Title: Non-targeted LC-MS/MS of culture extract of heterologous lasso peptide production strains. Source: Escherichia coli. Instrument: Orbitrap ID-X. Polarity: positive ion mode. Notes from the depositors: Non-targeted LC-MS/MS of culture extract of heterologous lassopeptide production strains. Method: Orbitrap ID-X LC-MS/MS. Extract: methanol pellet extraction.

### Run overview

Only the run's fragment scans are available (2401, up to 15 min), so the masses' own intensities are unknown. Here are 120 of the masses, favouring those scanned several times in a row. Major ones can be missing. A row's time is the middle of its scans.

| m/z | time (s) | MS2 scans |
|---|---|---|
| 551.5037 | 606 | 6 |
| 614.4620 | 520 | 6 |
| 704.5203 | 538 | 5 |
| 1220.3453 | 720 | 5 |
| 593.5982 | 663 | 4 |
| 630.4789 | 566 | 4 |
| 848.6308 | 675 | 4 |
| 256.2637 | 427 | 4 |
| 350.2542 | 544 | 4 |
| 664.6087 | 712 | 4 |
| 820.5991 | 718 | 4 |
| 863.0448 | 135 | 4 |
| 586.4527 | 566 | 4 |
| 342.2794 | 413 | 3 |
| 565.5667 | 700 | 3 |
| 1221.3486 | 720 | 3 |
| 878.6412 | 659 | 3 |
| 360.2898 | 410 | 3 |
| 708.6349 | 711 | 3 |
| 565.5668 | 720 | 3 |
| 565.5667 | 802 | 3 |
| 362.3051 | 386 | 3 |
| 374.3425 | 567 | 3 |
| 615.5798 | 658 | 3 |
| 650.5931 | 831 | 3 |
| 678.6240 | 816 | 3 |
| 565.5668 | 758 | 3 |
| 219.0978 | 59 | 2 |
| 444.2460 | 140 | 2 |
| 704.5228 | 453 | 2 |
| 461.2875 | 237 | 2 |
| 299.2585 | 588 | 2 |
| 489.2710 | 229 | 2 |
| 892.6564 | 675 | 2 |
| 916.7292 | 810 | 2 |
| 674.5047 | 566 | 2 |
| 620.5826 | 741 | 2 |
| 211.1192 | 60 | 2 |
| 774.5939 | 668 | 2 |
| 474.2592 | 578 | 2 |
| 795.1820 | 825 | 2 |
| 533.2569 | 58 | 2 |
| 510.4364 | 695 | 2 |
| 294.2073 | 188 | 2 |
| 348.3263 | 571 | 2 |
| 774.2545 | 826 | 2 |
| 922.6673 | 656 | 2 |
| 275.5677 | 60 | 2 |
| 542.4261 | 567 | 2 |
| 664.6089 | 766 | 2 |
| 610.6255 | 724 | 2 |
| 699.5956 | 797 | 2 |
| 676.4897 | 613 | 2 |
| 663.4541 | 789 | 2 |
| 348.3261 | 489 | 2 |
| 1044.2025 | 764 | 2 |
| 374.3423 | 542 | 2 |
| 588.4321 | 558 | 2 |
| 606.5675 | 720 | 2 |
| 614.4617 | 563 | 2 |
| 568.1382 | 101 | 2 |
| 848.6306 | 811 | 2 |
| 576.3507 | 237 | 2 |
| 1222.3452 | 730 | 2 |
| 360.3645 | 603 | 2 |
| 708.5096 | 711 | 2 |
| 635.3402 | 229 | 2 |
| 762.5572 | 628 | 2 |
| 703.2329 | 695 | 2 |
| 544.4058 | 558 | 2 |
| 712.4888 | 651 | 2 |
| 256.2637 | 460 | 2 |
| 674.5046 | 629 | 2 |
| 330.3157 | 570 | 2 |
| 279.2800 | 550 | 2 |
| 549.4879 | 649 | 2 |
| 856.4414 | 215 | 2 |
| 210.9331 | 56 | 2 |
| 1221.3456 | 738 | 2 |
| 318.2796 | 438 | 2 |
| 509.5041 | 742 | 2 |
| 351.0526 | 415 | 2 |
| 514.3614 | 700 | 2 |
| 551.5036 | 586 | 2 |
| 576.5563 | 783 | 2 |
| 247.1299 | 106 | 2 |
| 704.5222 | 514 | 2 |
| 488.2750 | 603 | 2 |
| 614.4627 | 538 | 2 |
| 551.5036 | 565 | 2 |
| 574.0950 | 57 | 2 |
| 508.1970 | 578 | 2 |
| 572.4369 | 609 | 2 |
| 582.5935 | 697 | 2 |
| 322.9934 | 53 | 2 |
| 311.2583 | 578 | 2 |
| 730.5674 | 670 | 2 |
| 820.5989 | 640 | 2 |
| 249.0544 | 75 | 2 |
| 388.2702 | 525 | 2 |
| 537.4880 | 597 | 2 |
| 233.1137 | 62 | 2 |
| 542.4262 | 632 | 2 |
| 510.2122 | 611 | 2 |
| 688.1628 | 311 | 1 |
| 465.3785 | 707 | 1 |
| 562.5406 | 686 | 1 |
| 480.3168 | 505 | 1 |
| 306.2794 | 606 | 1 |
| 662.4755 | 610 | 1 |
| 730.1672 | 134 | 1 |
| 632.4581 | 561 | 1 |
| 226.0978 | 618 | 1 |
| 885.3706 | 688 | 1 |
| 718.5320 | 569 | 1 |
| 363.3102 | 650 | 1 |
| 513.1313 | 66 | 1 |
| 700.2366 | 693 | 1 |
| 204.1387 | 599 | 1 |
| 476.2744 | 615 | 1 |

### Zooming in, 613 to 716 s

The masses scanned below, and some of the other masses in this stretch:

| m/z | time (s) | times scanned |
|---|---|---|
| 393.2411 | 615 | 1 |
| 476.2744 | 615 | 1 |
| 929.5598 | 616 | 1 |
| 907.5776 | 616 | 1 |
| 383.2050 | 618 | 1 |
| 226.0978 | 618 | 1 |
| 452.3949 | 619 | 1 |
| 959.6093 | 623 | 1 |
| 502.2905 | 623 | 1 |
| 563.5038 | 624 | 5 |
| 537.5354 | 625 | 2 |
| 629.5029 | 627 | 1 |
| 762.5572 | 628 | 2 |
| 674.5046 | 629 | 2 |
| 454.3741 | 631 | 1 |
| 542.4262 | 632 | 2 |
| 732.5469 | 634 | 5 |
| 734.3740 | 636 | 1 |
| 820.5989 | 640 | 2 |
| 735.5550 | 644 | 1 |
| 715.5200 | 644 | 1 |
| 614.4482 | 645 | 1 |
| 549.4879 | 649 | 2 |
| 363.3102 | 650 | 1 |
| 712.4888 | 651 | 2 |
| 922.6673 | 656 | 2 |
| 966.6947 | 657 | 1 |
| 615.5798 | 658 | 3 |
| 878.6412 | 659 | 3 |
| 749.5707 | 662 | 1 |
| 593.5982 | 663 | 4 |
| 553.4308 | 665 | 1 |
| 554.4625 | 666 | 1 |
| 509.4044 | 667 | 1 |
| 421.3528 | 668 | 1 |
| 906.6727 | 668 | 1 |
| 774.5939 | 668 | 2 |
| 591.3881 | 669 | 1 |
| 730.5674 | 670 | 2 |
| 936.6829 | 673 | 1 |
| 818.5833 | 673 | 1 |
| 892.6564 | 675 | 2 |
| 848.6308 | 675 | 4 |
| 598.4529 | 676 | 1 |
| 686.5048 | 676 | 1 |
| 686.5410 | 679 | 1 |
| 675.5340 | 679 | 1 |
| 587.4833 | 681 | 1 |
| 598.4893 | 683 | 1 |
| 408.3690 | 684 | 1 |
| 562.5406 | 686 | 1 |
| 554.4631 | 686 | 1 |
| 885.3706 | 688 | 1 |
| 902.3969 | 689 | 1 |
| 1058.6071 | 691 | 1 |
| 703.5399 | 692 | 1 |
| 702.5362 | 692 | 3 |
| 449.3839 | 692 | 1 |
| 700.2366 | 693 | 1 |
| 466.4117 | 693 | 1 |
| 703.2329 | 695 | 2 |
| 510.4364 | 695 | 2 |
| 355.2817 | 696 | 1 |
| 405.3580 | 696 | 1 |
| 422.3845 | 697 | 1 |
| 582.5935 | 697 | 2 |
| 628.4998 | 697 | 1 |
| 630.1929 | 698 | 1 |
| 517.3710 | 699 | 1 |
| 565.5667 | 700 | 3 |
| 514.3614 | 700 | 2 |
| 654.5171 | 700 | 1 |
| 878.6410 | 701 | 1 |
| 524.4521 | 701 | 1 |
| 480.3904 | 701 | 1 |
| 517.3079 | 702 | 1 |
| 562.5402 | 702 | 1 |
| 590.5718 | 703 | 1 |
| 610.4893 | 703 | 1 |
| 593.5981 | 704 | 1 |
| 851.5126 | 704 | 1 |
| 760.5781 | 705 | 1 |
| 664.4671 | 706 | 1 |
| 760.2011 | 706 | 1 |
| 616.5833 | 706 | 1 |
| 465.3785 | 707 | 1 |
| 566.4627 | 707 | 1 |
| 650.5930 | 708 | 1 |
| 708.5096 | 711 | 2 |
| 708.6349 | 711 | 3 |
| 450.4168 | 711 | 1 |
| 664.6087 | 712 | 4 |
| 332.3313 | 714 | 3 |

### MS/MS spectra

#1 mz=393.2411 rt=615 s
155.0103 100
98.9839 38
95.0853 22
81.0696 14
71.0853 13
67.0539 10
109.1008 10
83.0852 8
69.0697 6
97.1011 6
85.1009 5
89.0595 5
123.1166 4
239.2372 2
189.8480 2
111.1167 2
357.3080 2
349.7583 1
The ion is C19H38O6P+.
Fragment ions:
155.0103: C3H8O5P+
109.1008: C8H13+
98.9839: H4O4P+
97.1011: C7H13+
95.0853: C7H11+
89.0595: C4H9O2+
85.1009: C6H13+
83.0852: C6H11+
81.0696: C6H9+
71.0853: C5H11+
69.0697: C5H9+
67.0539: C5H7+

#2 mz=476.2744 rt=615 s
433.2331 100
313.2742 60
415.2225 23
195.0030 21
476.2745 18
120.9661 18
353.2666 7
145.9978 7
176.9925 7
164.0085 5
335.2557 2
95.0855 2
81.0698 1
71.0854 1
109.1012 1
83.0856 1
LPE 16:0, C21H44NO7P, [M+Na]+ (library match). The spectrum gives chain length, not branching or attachment site.
Fragment ions:
476.2745: C21H44NNaO7P+ (precursor)
433.2331: C19H39NaO7P+ loss of C2H5N
415.2225: C19H37NaO6P+ loss of C2H7NO
353.2666: C19H38NaO4+
335.2557: C19H36NaO3+
313.2742: C19H37O3+
195.0030: C3H9NaO6P+
176.9925: C3H7NaO5P+
164.0085: C2H8NNaO4P+
145.9978: C2H6NNaO3P+
83.0856: C6H11+

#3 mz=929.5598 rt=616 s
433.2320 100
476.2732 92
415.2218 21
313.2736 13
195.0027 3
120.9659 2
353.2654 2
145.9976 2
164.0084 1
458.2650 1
Comes out with scan 2, and the two masses fit one molecule, C21H44NO7P, as [M+Na]+ there and [2M+Na]+ here. The ion is then C42H88N2NaO14P2+.
Fragment ions:
476.2732: C21H44NNaO7P+

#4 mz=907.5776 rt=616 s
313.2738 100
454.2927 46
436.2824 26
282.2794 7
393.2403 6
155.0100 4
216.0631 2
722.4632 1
Comes out with scan 2, and together they fit one molecule, C21H44NO7P, as [M+Na]+ there and [2M+H]+ here. So this ion is probably C42H89N2O14P2+.
Fragment ions:
454.2927: C21H45NO7P+
436.2824: C21H43NO6P+
393.2403: C19H38O6P+
313.2738: C19H37O3+
282.2794: C18H36NO+

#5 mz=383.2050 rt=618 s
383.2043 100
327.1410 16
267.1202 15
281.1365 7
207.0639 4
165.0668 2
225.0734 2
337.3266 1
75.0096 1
[M+Na]+ of C18H32O7, probably Tributyl citrate, CCCCOC(=O)CC(O)(CC(=O)OCCCC)C(=O)OCCCC. Class: Carboxylic acids and derivatives.
Fragment ions:
383.2043: C18H32NaO7+ (precursor)
327.1410: C14H24NaO7+ loss of C4H8
281.1365: C13H22NaO5+
267.1202: C12H20NaO5+
225.0734: C9H14NaO5+
Ranked candidates for C18H32O7 [M+Na]+:
Tributyl citrate, CCCCOC(=O)CC(O)(CC(=O)OCCCC)C(=O)OCCCC (0.87)
tris(2-methylpropyl) 2-hydroxypropane-1,2,3-tricarboxylate, CC(C)COC(=O)CC(O)(CC(=O)OCC(C)C)C(=O)OCC(C)C (0.06)
something else (0.07)

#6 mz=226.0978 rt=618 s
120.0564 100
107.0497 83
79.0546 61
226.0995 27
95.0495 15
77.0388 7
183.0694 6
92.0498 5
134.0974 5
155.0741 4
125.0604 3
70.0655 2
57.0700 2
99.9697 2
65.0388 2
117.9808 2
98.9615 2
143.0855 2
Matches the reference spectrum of Drometrizole. Formula C13H11N3O, ion [M+H]+, structure Cc1ccc(O)c(-n2nc3ccccc3n2)c1.
Fragment ions:
226.0995: C13H12N3O+ (precursor)
143.0855: C11H11+ loss of C2HN3O
120.0564: C6H6N3+ (*n1nc2ccccc2n1)
107.0497: C7H7O+ (*c1cc(C)ccc1O)
95.0495: C6H7O+
92.0498: C6H6N+
79.0546: C6H7+
77.0388: C6H5+ phenyl
65.0388: C5H5+

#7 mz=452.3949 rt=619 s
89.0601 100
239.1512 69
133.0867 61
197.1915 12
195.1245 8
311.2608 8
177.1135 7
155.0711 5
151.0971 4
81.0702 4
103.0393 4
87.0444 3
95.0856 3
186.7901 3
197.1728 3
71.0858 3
Likely CCCCCCCCCCCCCCOCCOCCOCCOCCOCCO or a close isomer (C24H50O6, [M+NH4]+).
Fragment ions:
155.0711: C8H11O3+

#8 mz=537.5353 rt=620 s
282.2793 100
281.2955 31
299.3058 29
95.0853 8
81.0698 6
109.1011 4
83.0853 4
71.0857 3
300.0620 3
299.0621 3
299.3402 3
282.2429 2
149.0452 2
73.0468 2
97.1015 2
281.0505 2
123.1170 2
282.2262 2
Likely N-[2-(hexadecanoylamino)ethyl]hexadecanamide, CCCCCCCCCCCCCCCC(=O)NCCNC(=O)CCCCCCCCCCCCCCC or a close isomer (C34H68N2O2, [M+H]+). Class: Fatty Acyls.
Fragment ions:
299.3058: C18H39N2O+
282.2793: C18H36NO+
281.2955: C18H37N2+
109.1011: C8H13+
95.0853: C7H11+
81.0698: C6H9+

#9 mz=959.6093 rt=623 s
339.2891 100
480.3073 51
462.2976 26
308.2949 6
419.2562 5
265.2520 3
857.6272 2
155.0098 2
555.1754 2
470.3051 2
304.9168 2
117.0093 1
Ion formula probably C46H93N2O14P2+.
Fragment ions:
480.3073: C23H47NO7P+
462.2976: C23H45NO6P+
419.2562: C21H40O6P+
339.2891: C21H39O3+
308.2949: C20H38NO+

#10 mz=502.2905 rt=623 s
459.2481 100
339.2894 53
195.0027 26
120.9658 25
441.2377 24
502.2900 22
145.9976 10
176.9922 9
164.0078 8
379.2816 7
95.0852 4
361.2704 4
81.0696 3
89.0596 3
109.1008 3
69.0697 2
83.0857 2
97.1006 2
LPE 18:1, C23H46NO7P, [M+Na]+ (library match). The chain is known only by its carbons and double bonds.
Fragment ions:
502.2900: C23H46NNaO7P+ (precursor)
459.2481: C21H41NaO7P+ loss of C2H5N
441.2377: C21H39NaO6P+ loss of C2H7NO
379.2816: C21H40NaO4+
361.2704: C21H38NaO3+
339.2894: C21H39O3+
195.0027: C3H9NaO6P+
176.9922: C3H7NaO5P+
164.0078: C2H8NNaO4P+
145.9976: C2H6NNaO3P+

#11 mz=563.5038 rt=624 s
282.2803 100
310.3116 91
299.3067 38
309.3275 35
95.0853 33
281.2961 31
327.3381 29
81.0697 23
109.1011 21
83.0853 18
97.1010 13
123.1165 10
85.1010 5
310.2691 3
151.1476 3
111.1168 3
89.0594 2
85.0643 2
The ion is C36H67O4+. A better scan would help confirm this. Much of the strong signal is not assigned to this ion.

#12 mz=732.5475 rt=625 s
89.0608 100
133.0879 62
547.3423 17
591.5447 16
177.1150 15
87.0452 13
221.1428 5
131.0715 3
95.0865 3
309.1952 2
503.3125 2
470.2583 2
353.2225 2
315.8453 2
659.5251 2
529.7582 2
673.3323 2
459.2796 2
Ion formula probably C36H78NO13+. A better scan would help confirm this.

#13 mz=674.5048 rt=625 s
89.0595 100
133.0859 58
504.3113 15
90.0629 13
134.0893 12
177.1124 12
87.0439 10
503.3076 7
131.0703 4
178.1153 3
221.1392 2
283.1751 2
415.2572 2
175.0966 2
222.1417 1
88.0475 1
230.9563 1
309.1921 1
Tentatively CCCCCCCCCCCOCCOCCOCCOCCOCCOCCOCCOCCOCCOCCOCCO or a related isomer (C33H68O12, [M+NH4]+).
Fragment ions:
177.1124: C8H17O4+
89.0595: C4H9O2+
87.0439: C4H7O2+

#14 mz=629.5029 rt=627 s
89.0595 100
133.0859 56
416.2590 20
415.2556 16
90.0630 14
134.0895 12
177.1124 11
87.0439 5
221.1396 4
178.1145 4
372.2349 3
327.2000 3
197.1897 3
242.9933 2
Tentatively CCCCCCCCCCCCCCOCCOCCOCCOCCOCCOCCOCCOCCOCCO or a related isomer (C32H66O10, [M+NH4]+). The selected precursor is its M+1 isotope peak.

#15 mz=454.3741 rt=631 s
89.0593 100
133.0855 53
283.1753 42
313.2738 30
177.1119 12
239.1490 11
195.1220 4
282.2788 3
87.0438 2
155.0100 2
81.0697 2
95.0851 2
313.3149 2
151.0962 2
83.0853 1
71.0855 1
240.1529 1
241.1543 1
Likely formula C23H48O7 ([M+NH4]+, ion C23H52NO7+).
Fragment ions:
283.1753: C12H27O7+
239.1490: C10H23O6+
195.1220: C8H19O5+
177.1119: C8H17O4+
89.0593: C4H9O2+
Ranked candidates for C23H48O7 [M+NH4]+:
CCCCCCCCCCCOCCOCCOCCOCCOCCOCCO (0.13)
CCCCCCCCCC(C)OCCOCCOCCOCCOCCOCCO (in silico) (0.11)
CCCCCCC(CCCC)OCCOCCOCCOCCOCCOCCO (0.03)
CCCCCCCCC(CC)OCCOCCOCCOCCOCCOCCO (in silico) (0.03)
something else (0.70)

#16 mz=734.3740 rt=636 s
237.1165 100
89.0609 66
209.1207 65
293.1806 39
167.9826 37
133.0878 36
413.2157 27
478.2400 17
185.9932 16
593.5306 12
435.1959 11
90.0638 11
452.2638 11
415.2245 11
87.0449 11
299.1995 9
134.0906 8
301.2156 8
Ion formula probably C34H52N7O11+. This spectrum alone may not be enough to confirm it.

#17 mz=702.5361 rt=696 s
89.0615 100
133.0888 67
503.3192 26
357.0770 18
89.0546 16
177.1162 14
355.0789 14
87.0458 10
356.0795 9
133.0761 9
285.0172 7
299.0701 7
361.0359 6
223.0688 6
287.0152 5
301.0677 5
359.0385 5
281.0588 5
Ion formula probably C35H76NO12+. Much of the strong signal is not assigned to this ion.

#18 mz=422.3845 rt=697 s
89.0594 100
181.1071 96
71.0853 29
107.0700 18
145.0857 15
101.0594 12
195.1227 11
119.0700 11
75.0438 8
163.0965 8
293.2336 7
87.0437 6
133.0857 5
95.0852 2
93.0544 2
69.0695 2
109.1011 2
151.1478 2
Ion formula probably C23H52NO5+.
Fragment ions:
195.1227: C8H19O5+
181.1071: C7H17O5+
163.0965: C7H15O4+
145.0857: C7H13O3+
119.0700: C5H11O3+
107.0700: C4H11O3+
101.0594: C5H9O2+
87.0437: C4H7O2+
75.0438: C3H7O2+
71.0853: C5H11+

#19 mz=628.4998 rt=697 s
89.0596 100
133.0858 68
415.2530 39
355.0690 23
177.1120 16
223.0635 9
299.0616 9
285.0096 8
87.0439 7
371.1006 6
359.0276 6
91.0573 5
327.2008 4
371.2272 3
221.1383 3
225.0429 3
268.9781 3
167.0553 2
Tentatively CCCCCCCCCCCCCCOCCOCCOCCOCCOCCOCCOCCOCCOCCO or a related isomer (C32H66O10, [M+NH4]+). Class: Organooxygen compounds. A better scan would help confirm this.
Fragment ions:
415.2530: C18H39O10+
177.1120: C8H17O4+
89.0596: C4H9O2+
87.0439: C4H7O2+

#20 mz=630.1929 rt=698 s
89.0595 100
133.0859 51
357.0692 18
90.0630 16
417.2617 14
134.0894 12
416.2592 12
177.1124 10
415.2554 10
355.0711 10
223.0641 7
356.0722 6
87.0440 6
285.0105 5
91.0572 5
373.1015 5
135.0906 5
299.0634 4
Fragments with one fitting formula: 89.0595 C4H9O2+, 87.0440 C4H7O2+. Possible markers: 89.0595 (polyethylene glycol unit).

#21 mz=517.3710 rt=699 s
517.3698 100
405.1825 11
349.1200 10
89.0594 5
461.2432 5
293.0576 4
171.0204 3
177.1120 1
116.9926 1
The ion is C26H54NaO8+. This ion alone may not settle the call.

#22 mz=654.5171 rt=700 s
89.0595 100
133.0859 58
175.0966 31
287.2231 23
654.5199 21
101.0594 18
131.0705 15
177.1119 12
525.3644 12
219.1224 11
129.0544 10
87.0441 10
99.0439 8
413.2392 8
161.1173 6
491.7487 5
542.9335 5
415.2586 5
Likely formula C34H68O10 ([M+NH4]+, ion C34H72NO10+).
Fragment ions:
654.5199: C34H72NO10+ (precursor)
525.3644: C26H53O10+
219.1224: C10H19O5+
175.0966: C8H15O4+
161.1173: C8H17O3+
131.0705: C6H11O3+
129.0544: C6H9O3+
101.0594: C5H9O2+
99.0439: C5H7O2+
87.0441: C4H7O2+

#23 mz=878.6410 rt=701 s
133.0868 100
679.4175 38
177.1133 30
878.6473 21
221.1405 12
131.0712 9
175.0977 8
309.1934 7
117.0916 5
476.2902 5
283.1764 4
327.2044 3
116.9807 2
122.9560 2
Likely formula C43H88O16 ([M+NH4]+, ion C43H92NO16+). A better scan would help confirm this.
Fragment ions:
878.6473: C43H92NO16+ (precursor)
221.1405: C13H19NO2+•
117.0916: C6H13O2+
Ranked candidates for C43H88O16 [M+NH4]+:
CCCCCCCCCCCCCOCCOCCOCCOCCOCCOCCOCCOCCOCCOCCOCCOCCOCCOCCOCCO (0.29)
something else (0.71)

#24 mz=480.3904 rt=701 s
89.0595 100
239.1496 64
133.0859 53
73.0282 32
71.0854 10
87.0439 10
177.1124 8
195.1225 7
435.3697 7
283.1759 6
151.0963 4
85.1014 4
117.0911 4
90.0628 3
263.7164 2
Ion formula probably C25H54NO7+.
Fragment ions:
239.1496: C10H23O6+
195.1225: C8H19O5+
151.0963: C6H15O4+
87.0439: C4H7O2+
85.1014: C6H13+
73.0282: C3H5O2+
71.0854: C5H11+

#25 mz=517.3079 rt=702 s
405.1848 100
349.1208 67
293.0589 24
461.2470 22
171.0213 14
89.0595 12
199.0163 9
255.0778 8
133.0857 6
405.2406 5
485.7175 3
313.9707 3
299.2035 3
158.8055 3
Fragments with one fitting formula: 89.0595 C4H9O2+.

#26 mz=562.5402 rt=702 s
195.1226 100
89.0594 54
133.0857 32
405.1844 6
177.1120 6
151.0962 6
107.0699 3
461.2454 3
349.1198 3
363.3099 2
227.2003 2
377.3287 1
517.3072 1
Fragments with one fitting formula: 151.0962 C6H15O4+, 89.0594 C4H9O2+. Possible markers: 89.0594 (polyethylene glycol unit).

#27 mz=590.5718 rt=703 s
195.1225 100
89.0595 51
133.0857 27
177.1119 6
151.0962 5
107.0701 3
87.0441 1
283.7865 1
Fragments with one fitting formula: 89.0595 C4H9O2+. Possible markers: 89.0595 (polyethylene glycol unit).

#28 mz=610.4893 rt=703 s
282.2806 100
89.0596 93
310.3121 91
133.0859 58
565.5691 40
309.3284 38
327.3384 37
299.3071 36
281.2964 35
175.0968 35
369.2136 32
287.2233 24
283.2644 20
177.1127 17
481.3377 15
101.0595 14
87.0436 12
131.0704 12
Ion formula probably C32H68NO9+.

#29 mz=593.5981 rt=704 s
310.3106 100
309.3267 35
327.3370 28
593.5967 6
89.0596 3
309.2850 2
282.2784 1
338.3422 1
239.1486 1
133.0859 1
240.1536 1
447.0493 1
Likely CCCCCCCCCCCCCCCCCC(=O)NCCNC(=O)CCCCCCCCCCCCCCCCC or a close isomer (C38H76N2O2, [M+H]+).
Fragment ions:
593.5967: C38H77N2O2+ (precursor)
327.3370: C20H43N2O+
310.3106: C20H40NO+
309.3267: C20H41N2+

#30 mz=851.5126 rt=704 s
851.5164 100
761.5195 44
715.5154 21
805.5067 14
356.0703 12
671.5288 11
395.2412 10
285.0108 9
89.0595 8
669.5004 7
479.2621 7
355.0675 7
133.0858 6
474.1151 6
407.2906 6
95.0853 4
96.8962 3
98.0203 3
Precursor loses CH2O2 to 805.5067. Fragments with one fitting formula: 95.0853 C7H11+, 89.0595 C4H9O2+. Possible markers: 89.0595 (polyethylene glycol unit).

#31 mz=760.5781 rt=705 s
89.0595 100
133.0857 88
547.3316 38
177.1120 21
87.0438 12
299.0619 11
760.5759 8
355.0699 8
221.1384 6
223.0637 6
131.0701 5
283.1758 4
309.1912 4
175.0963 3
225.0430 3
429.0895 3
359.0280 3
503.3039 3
Likely formula C38H78O13 ([M+NH4]+, ion C38H82NO13+).
Fragment ions:
760.5759: C38H82NO13+ (precursor)
547.3316: C24H51O13+
221.1384: C10H21O5+
177.1120: C8H17O4+
131.0701: C6H11O3+
89.0595: C4H9O2+
87.0438: C4H7O2+
Ranked candidates for C38H78O13 [M+NH4]+:
CCCCCCCCCCCCCCOCCOCCOCCOCCOCCOCCOCCOCCOCCOCCOCCOCCO (0.36)
CCCCCCCCCCCCC(C)OCCOCCOCCOCCOCCOCCOCCOCCOCCOCCOCCOCCO (in silico) (0.03)
something else (0.61)

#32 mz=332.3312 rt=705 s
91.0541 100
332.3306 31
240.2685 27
Benzyl-dimethyl-tetradecylammonium, CCCCCCCCCCCCCC[N+](C)(C)Cc1ccccc1 or a close isomer (C23H42N, [M]+). Class: Benzene and substituted derivatives.
Fragment ions:
332.3306: C23H42N+ (precursor)
240.2685: C16H34N+ loss of C7H8
91.0541: C7H7+

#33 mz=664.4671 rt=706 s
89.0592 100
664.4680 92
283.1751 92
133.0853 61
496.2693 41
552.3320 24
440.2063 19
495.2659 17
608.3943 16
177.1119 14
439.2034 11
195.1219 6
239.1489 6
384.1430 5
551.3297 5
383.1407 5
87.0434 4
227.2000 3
Fragments with one fitting formula: 89.0592 C4H9O2+. Possible markers: 89.0592 (polyethylene glycol unit).

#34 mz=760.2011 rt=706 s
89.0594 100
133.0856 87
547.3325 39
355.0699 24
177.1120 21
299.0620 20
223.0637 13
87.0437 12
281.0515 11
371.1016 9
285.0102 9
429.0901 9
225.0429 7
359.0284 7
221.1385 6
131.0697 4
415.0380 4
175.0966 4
Fragments with one fitting formula: 89.0594 C4H9O2+, 87.0437 C4H7O2+. Possible markers: 89.0594 (polyethylene glycol unit).

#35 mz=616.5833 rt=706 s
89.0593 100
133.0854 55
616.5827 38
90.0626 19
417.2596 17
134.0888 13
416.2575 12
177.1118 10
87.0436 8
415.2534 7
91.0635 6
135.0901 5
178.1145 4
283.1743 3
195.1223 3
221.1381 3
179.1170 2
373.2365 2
Fragments with one fitting formula: 89.0593 C4H9O2+, 87.0436 C4H7O2+. Possible markers: 89.0593 (polyethylene glycol unit).

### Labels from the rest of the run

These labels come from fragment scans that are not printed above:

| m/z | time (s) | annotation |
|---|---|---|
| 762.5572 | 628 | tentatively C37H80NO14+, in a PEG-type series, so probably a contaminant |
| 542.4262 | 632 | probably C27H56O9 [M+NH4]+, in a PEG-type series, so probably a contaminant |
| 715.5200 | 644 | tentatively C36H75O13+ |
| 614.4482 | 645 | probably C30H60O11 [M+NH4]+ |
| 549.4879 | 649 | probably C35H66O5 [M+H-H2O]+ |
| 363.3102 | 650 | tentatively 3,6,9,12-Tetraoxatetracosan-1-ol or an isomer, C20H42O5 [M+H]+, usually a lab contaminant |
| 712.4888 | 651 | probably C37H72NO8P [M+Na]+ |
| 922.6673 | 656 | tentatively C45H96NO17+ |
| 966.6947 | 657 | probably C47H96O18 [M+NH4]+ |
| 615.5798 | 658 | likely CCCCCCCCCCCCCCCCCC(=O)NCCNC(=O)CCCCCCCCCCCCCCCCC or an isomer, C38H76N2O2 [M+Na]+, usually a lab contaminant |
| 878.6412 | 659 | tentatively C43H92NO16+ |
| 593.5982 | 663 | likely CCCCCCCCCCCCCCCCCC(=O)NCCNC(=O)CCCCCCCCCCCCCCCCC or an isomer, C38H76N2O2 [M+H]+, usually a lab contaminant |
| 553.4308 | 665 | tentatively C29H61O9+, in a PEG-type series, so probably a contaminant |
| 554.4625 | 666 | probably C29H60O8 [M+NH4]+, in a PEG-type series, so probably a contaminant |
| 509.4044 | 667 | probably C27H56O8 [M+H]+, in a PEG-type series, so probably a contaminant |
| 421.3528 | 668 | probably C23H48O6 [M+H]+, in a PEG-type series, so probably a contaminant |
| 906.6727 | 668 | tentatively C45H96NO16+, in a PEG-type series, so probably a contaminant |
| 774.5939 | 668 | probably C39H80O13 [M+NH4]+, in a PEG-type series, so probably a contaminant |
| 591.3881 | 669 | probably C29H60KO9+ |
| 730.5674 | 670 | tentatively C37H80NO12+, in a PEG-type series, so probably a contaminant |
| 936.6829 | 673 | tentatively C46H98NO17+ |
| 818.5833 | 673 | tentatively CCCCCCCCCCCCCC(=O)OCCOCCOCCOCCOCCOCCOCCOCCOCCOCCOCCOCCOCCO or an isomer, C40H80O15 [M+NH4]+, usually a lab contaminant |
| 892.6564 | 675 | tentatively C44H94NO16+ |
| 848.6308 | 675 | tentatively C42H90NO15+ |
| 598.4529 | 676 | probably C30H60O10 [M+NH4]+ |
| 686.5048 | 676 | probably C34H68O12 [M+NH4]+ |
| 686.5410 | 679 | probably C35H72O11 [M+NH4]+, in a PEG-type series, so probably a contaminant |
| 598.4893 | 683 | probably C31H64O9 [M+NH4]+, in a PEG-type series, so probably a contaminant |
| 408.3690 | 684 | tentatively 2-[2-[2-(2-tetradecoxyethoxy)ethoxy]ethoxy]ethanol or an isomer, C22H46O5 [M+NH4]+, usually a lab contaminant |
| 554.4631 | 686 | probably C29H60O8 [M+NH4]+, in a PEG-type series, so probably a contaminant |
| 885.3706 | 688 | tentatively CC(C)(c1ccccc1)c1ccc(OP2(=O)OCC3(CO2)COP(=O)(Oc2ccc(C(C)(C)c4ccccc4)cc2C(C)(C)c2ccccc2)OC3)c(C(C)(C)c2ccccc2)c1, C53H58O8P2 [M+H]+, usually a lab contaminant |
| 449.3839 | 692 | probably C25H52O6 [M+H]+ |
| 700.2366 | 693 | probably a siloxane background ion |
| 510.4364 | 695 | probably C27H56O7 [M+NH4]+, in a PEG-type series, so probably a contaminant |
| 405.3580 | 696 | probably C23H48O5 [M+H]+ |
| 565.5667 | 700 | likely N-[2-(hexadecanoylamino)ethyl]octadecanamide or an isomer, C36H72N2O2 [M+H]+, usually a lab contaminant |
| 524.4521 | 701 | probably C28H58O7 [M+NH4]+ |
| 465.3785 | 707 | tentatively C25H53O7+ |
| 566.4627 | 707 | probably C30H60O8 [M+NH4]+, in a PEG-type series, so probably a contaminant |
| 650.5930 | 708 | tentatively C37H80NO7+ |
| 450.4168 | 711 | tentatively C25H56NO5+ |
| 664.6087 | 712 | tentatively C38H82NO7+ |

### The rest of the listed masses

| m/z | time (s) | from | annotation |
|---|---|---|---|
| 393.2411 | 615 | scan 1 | C19H38O6P+ |
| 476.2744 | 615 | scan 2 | putatively LPE 16:0, C21H44NO7P [M+Na]+ |
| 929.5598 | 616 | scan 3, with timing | probably [2M+Na]+ of the molecule that gives 476.2744 (putatively LPE 16:0) |
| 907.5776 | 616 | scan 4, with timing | probably [2M+H]+ of the molecule that gives 476.2744 (putatively LPE 16:0) |
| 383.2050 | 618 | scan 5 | likely Tributyl citrate, C18H32O7 [M+Na]+, usually a lab contaminant |
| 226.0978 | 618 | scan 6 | putatively Drometrizole, C13H11N3O [M+H]+, usually a lab contaminant |
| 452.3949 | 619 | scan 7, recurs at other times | likely CCCCCCCCCCCCCCOCCOCCOCCOCCOCCO or an isomer, C24H50O6 [M+NH4]+, usually a lab contaminant (perhaps background, or a peak's tail) |
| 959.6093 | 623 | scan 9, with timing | probably [2M+H]+ of the molecule that gives 502.2905 (putatively LPE 18:1) |
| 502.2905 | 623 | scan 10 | putatively LPE 18:1, C23H46NO7P [M+Na]+ |
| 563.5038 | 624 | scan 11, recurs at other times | probably C36H67O4+ (the spectrum may be mixed) (perhaps background, or a peak's tail) |
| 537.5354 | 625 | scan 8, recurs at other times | likely N-[2-(hexadecanoylamino)ethyl]hexadecanamide or an isomer, C34H68N2O2 [M+H]+, usually a lab contaminant (perhaps background, or a peak's tail) |
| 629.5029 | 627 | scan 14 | perhaps an isotope peak of C32H70NO10+ |
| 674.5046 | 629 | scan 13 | tentatively CCCCCCCCCCCOCCOCCOCCOCCOCCOCCOCCOCCOCCOCCOCCO or an isomer, C33H68O12 [M+NH4]+, usually a lab contaminant |
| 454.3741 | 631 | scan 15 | probably C23H48O7 [M+NH4]+, in a PEG-type series, so probably a contaminant |
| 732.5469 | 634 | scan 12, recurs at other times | tentatively C36H78NO13+ (perhaps background, or a peak's tail) |
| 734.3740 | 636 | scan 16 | tentatively C34H52N7O11+ |
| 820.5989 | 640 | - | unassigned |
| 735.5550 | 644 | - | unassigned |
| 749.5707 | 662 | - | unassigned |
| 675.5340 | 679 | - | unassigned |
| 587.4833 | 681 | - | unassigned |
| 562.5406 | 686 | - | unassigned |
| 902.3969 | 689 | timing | probably [M+NH4]+ of the molecule that gives 885.3706 (C53H58O8P2), usually a lab contaminant |
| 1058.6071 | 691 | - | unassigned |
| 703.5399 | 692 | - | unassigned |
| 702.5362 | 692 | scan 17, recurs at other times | tentatively C35H76NO12+ (the spectrum may be mixed) (perhaps background, or a peak's tail) |
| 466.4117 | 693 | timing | probably [M+NH4]+ of the molecule that gives 449.3839 (C25H52O6) |
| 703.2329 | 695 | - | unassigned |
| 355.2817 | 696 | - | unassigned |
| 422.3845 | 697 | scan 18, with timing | probably [M+NH4]+ of the molecule that gives 405.3580 (C23H48O5) |
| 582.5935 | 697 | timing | probably [M+NH4]+ of the molecule that gives 565.5667 (likely N-[2-(hexadecanoylamino)ethyl]octadecanamide or an isomer), usually a lab contaminant |
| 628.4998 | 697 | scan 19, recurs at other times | tentatively CCCCCCCCCCCCCCOCCOCCOCCOCCOCCOCCOCCOCCOCCO or an isomer, C32H66O10 [M+NH4]+, usually a lab contaminant (perhaps background, or a peak's tail) |
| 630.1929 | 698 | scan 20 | unassigned |
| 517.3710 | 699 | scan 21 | probably C26H54NaO8+ |
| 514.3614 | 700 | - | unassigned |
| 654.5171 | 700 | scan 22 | probably C34H68O10 [M+NH4]+, in a PEG-type series, so probably a contaminant |
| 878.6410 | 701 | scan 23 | probably C43H88O16 [M+NH4]+ |
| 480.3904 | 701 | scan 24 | tentatively C25H54NO7+ |
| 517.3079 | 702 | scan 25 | unassigned |
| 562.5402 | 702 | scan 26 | unassigned |
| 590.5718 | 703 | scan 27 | unassigned |
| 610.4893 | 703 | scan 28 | tentatively C32H68NO9+, in a PEG-type series, so probably a contaminant |
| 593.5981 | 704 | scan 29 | likely CCCCCCCCCCCCCCCCCC(=O)NCCNC(=O)CCCCCCCCCCCCCCCCC or an isomer, C38H76N2O2 [M+H]+, usually a lab contaminant |
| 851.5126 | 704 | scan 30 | unassigned |
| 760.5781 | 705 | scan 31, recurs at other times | probably C38H78O13 [M+NH4]+ (perhaps background, or a peak's tail) |
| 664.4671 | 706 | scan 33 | unassigned |
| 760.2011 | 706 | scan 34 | unassigned |
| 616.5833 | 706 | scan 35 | unassigned |
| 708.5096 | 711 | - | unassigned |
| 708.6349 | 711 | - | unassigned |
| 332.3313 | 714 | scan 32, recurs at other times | Benzyl-dimethyl-tetradecylammonium or an isomer, C23H42N [M]+, usually a lab contaminant (perhaps background, or a peak's tail) |

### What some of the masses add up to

- At 615 s, 3 masses probably come from one molecule, putatively LPE 16:0 (C21H44NO7P): 476.2744 [M+Na]+, 907.5776 [2M+H]+ and 929.5598 [2M+Na]+.
- At 623 s, 2 masses probably come from one molecule, putatively LPE 18:1 (C23H46NO7P): 502.2905 [M+Na]+ and 959.6093 [2M+H]+.
- At 688 s, 2 masses probably come from one molecule, tentatively CC(C)(c1ccccc1)c1ccc(OP2(=O)OCC3(CO2)COP(=O)(Oc2ccc(C(C)(C)c4ccccc4)cc2C(C)(C)c2ccccc2)OC3)c(C(C)(C)c2ccccc2)c1 (C53H58O8P2), usually a lab contaminant: 885.3706 [M+H]+ and 902.3969 [M+NH4]+.
- At 692 s, 2 masses probably come from one molecule, C25H52O6: 449.3839 [M+H]+ and 466.4117 [M+NH4]+.
- At 696 s, 2 masses probably come from one molecule, C23H48O5: 405.3580 [M+H]+ and 422.3845 [M+NH4]+.
- At 700 s, 2 masses probably come from one molecule, likely N-[2-(hexadecanoylamino)ethyl]octadecanamide or an isomer (C36H72N2O2), usually a lab contaminant: 565.5667 [M+H]+ and 582.5935 [M+NH4]+.